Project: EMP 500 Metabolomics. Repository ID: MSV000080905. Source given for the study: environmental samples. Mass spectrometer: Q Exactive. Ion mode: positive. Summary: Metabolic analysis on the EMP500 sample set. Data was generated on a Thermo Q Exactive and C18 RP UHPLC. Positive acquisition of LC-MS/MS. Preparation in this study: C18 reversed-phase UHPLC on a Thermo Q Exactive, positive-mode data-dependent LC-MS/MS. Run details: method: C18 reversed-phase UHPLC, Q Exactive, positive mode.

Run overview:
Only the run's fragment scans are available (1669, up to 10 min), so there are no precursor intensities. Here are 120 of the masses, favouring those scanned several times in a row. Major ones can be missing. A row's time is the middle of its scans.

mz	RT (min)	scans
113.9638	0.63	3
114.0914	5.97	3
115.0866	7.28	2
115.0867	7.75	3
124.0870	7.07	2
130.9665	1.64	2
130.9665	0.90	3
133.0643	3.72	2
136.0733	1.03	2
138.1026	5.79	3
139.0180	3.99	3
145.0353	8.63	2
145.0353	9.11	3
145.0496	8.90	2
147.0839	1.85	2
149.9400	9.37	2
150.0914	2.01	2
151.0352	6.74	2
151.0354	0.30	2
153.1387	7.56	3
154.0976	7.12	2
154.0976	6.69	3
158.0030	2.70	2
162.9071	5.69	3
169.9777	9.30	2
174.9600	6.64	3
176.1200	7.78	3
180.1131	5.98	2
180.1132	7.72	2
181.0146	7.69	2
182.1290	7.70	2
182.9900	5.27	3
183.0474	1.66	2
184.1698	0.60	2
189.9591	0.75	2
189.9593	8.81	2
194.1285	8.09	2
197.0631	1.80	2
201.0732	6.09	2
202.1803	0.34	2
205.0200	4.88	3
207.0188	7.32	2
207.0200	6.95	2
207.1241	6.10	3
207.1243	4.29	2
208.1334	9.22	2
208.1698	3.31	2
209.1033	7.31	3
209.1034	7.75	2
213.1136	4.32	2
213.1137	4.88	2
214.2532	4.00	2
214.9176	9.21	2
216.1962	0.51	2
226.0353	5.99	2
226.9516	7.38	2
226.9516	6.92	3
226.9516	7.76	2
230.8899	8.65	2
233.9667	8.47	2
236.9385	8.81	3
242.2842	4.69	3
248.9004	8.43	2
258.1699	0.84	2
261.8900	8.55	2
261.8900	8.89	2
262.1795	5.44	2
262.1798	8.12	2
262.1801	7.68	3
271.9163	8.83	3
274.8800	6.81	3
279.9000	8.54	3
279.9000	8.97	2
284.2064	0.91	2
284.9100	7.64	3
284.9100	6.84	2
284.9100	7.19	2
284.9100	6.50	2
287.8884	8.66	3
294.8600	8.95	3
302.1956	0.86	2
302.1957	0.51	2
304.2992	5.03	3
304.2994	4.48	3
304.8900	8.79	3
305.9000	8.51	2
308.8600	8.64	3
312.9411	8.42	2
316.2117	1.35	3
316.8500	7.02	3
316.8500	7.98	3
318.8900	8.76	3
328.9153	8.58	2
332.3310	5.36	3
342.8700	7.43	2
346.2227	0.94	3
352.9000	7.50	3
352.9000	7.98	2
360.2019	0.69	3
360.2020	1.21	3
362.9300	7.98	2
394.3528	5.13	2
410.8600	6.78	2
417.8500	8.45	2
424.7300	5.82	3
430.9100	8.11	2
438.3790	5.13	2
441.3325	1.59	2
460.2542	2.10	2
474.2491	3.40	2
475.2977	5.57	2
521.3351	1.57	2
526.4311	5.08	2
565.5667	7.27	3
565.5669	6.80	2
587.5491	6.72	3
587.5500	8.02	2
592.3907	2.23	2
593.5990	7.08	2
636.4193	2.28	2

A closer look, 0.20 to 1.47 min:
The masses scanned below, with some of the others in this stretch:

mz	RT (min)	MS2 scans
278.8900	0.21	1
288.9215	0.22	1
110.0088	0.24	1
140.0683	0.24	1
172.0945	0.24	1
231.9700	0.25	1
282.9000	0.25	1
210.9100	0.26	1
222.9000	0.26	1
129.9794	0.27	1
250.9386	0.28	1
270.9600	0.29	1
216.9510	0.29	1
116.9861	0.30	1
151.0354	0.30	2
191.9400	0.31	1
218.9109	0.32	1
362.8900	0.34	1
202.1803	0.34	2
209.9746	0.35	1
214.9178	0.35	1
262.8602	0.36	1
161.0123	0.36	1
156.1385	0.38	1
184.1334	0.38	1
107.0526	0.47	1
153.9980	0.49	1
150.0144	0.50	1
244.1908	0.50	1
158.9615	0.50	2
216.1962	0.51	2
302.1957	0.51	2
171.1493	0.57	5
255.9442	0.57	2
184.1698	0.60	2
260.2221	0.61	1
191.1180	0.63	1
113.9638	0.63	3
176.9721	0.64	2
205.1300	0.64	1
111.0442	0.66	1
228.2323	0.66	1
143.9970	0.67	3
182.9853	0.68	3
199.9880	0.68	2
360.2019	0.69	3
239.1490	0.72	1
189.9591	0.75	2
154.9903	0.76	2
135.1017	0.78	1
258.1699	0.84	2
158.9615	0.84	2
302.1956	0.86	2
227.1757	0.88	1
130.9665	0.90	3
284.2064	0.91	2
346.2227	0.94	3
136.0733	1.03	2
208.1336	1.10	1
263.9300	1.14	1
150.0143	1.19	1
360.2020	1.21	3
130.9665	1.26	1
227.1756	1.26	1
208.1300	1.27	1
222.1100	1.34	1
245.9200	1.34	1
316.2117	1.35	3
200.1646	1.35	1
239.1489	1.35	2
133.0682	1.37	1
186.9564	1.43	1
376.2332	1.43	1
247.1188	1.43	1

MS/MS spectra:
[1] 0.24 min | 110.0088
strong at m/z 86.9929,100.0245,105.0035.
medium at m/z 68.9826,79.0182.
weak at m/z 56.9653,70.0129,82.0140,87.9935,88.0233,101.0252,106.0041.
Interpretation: Likely magnesium adduct ion: MgC3H4NO2+.

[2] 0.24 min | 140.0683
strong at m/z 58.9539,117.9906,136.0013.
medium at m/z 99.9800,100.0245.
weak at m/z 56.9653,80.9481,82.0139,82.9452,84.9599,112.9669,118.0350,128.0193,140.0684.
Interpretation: Ion formula C5H11NNaO2+; adduct and structure open. Another ion of the same compound would help confirm this. Some main peaks are unassigned, so the spectrum may be mixed.

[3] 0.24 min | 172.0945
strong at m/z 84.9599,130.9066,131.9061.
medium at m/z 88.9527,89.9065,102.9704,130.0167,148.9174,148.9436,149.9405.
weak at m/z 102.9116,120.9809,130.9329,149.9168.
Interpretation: Ion formula probably C6H15NNaO3+. Another ion of the same compound would help confirm this. Some main peaks are unassigned, so the spectrum may be mixed.

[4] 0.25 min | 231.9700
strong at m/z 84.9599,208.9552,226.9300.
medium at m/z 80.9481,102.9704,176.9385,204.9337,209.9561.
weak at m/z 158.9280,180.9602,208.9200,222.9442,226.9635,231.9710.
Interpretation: Reads as inorganic or metal-containing ion. This scan alone may not settle the call.

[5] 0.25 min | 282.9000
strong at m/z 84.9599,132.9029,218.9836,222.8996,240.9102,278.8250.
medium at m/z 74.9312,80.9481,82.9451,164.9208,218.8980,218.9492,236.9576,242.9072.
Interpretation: Reads as inorganic or metal-containing ion.

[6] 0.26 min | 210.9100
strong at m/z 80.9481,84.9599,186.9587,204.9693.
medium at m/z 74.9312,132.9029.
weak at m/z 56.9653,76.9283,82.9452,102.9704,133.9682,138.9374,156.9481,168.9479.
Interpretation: Reads as inorganic or metal-containing ion.

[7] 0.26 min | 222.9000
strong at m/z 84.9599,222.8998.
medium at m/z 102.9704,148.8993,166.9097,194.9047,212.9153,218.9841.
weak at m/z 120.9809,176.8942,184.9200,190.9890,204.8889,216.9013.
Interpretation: Reads as inorganic or metal-containing ion.

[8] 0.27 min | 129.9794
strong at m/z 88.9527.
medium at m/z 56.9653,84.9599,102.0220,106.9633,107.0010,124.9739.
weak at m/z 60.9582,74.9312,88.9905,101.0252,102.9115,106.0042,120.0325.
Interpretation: Likely nickel adduct ion: NiC3H6NO+.

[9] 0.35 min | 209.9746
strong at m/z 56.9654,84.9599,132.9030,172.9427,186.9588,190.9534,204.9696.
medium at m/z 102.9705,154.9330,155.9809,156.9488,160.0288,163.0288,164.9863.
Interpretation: Reads as inorganic or metal-containing ion.

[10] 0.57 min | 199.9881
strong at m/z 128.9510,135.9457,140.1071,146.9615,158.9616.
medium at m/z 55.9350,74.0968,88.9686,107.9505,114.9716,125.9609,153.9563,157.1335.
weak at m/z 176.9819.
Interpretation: Reads as inorganic or metal-containing ion.

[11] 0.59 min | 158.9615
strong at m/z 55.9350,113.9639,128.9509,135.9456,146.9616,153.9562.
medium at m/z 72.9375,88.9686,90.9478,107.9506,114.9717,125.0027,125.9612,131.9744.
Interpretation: Reads as salt cluster ion.

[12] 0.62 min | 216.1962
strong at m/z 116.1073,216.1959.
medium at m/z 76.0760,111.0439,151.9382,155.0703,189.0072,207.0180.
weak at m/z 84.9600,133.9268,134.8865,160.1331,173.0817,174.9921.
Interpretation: Likely formula C12H25NO2 ([M+H]+, ion C12H26NO2+).

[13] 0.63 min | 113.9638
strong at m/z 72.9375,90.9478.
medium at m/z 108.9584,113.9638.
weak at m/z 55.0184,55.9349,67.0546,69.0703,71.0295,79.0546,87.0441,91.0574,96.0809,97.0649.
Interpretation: Likely iron adduct ion: FeC2H4NO+.

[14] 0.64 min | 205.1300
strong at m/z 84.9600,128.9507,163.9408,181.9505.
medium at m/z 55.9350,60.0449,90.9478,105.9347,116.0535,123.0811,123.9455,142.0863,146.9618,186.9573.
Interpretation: Small ions: 123.0811 C8H11O+, 60.0449 C2H6NO+.

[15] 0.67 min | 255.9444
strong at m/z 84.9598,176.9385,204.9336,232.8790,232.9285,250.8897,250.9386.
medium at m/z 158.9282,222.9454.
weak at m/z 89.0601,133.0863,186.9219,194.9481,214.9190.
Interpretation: Reads as inorganic or metal-containing ion.

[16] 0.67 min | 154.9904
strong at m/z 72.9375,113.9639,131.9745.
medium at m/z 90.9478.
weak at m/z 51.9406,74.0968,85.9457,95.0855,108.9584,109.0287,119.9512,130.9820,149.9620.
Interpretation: Reads as inorganic or metal-containing ion.

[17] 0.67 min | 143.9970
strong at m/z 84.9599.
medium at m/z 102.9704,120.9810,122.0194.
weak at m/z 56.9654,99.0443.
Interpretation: Reads as inorganic or metal-containing ion.

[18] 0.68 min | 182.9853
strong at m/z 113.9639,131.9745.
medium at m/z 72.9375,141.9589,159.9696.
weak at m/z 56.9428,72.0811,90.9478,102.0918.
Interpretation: Reads as inorganic or metal-containing ion.

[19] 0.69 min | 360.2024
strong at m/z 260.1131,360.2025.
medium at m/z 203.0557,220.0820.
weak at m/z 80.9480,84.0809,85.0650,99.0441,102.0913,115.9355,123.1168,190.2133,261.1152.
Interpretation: Likely formula C17H29NO7 ([M+H]+, ion C17H30NO7+). This scan alone may not settle the call.
Assigned peaks:
- m/z 360.2025 precursor
- m/z 260.1131 C11H18NO6+
- m/z 220.0820 C8H14NO6+
- m/z 203.0557 C8H11O6+
- m/z 84.0809 C5H10N+
Candidates for C17H29NO7 [M+H]+, with the chance of each:
- CC1(C)CC(OC(=O)CC(CC(=O)O)C(=O)O)CC(C)(C)N1CCO (in silico) 0.11
- something else 0.89

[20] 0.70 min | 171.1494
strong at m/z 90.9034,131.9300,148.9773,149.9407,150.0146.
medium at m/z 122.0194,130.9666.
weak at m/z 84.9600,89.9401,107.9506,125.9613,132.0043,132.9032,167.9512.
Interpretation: Ion formula C9H19N2O+; adduct and structure open. This scan alone may not settle the call. Some main peaks are unassigned, so the spectrum may be mixed.

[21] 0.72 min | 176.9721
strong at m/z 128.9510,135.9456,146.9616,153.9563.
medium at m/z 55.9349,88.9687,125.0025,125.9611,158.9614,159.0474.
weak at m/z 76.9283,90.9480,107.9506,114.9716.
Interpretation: Reads as inorganic or metal-containing ion.

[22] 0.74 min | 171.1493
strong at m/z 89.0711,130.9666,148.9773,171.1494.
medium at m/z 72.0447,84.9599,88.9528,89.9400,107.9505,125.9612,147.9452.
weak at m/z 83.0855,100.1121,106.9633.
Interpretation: Ion formula probably C9H19N2O+. Some main peaks are unassigned, so the spectrum may be mixed.

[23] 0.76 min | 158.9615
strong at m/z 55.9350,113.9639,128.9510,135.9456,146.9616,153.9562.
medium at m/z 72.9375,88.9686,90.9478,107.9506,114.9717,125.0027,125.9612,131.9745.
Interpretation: Reads as salt cluster ion.

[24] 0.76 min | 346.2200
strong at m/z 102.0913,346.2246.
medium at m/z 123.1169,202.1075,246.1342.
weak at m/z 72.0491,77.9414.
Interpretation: Formula candidates: C21H32NOS+ 0.13. Small ions: 123.1169 C9H15+.

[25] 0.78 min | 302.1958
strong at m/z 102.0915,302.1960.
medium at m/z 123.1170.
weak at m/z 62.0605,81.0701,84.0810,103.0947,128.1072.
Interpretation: [M+H]+ of C15H27NO5; best candidate, uncertain: CC1(C)CC(OC(=O)CCC(=O)O)CC(C)(C)N1CCO.
Assigned peaks:
- m/z 302.1960 precursor
- m/z 123.1170 C9H15+
- m/z 102.0915 C5H12NO+
- m/z 81.0701 C6H9+
- m/z 62.0605 C2H8NO+
Candidates for C15H27NO5 [M+H]+, with the chance of each:
- CC1(C)CC(OC(=O)CCC(=O)O)CC(C)(C)N1CCO 0.66
- CC1(C)CC(O)CC(C)(C)N1CCOC(=O)CCC(=O)O 0.05
- CCON1C(C)(C)CC(OC(=O)CCC(=O)O)CC1(C)C 0.04
- CC(O)N1C(C)(C)CC(OC(=O)CCC(=O)O)CC1(C)C 0.03
- something else 0.22

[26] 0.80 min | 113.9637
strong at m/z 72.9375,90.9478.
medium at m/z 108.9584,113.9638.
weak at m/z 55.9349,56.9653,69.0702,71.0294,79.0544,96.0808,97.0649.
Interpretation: Likely iron adduct ion: FeC2H4NO+.

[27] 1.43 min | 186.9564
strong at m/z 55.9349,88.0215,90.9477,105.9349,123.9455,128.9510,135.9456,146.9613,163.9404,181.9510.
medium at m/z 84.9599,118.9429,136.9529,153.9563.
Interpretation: Reads as inorganic or metal-containing ion.

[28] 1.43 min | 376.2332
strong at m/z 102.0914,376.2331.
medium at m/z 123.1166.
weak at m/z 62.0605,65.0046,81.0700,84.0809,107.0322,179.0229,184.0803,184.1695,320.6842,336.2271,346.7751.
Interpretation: Ion formula probably C18H34NO7+.
Assigned peaks:
- m/z 376.2331 precursor
- m/z 123.1166 C9H15+
- m/z 102.0914 C5H12NO+

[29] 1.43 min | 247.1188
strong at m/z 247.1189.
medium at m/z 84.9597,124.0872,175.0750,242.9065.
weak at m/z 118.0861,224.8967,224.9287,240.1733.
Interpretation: Small ions: 124.0872 C6H10N3+, 118.0861 C5H12NO2+.

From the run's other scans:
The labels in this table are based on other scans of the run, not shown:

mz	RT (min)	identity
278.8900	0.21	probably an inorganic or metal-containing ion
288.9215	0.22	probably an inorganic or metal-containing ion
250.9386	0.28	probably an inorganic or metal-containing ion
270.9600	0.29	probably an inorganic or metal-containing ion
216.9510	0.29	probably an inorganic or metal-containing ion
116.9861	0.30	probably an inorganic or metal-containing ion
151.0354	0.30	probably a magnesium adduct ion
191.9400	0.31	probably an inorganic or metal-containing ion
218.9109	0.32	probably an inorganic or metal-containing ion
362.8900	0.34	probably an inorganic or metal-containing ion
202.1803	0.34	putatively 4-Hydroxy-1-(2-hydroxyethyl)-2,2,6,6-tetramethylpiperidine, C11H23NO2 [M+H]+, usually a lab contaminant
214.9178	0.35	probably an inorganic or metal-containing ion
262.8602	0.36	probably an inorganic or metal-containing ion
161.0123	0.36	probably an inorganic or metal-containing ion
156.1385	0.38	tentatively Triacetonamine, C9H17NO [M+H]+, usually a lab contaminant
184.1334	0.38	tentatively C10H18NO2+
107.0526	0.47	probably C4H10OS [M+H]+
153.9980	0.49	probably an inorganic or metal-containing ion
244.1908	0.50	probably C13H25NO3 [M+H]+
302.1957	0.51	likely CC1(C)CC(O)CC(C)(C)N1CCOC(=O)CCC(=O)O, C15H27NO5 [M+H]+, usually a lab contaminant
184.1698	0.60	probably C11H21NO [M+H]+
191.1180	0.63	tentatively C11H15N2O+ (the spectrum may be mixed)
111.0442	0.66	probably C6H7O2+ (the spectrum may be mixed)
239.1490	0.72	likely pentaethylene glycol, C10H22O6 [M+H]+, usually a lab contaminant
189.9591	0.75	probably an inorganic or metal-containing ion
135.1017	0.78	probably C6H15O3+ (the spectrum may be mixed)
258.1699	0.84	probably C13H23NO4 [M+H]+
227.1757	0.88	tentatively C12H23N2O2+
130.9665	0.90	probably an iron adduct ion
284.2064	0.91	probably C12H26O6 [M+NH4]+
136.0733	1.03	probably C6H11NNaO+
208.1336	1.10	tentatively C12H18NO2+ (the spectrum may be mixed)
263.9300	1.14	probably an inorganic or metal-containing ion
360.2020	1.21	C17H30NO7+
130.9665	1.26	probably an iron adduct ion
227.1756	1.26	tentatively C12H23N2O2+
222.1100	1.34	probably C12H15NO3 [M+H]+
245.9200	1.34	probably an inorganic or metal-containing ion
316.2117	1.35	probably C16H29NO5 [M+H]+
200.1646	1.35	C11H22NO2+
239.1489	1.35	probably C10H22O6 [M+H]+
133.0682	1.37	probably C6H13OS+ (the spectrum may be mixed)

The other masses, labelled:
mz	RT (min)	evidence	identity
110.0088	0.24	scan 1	probably a magnesium adduct ion
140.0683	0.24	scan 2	probably C5H11NNaO2+ (the spectrum may be mixed)
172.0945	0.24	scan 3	tentatively C6H15NNaO3+ (the spectrum may be mixed)
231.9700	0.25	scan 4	probably an inorganic or metal-containing ion
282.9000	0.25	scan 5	probably an inorganic or metal-containing ion
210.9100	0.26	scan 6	probably an inorganic or metal-containing ion
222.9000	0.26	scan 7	probably an inorganic or metal-containing ion
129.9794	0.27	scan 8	probably a nickel adduct ion
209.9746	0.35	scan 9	probably an inorganic or metal-containing ion
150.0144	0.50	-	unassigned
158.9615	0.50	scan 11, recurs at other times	probably a salt cluster ion (perhaps background, or a peak's tail)
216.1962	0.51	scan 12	probably C12H25NO2 [M+H]+
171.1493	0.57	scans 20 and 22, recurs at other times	probably C9H19N2O+ (the spectrum may be mixed) (perhaps background, or a peak's tail)
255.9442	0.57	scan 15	probably an inorganic or metal-containing ion
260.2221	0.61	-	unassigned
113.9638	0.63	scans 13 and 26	probably an iron adduct ion
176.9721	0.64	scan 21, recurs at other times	probably an inorganic or metal-containing ion (perhaps background, or a peak's tail)
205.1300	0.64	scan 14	unassigned
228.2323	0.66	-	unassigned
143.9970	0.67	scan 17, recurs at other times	probably an inorganic or metal-containing ion (perhaps background, or a peak's tail)
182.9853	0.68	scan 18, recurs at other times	probably an inorganic or metal-containing ion (perhaps background, or a peak's tail)
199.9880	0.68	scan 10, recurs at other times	probably an inorganic or metal-containing ion (perhaps background, or a peak's tail)
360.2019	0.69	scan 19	probably C17H29NO7 [M+H]+
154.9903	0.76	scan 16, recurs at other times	probably an inorganic or metal-containing ion (perhaps background, or a peak's tail)
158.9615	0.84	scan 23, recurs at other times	probably a salt cluster ion (perhaps background, or a peak's tail)
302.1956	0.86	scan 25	tentatively CC1(C)CC(OC(=O)CCC(=O)O)CC(C)(C)N1CCO, C15H27NO5 [M+H]+, usually a lab contaminant
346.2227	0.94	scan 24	unassigned
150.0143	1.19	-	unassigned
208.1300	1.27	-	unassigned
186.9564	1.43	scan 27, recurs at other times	probably an inorganic or metal-containing ion (perhaps background, or a peak's tail)
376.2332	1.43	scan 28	tentatively C18H34NO7+
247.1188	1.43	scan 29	unassigned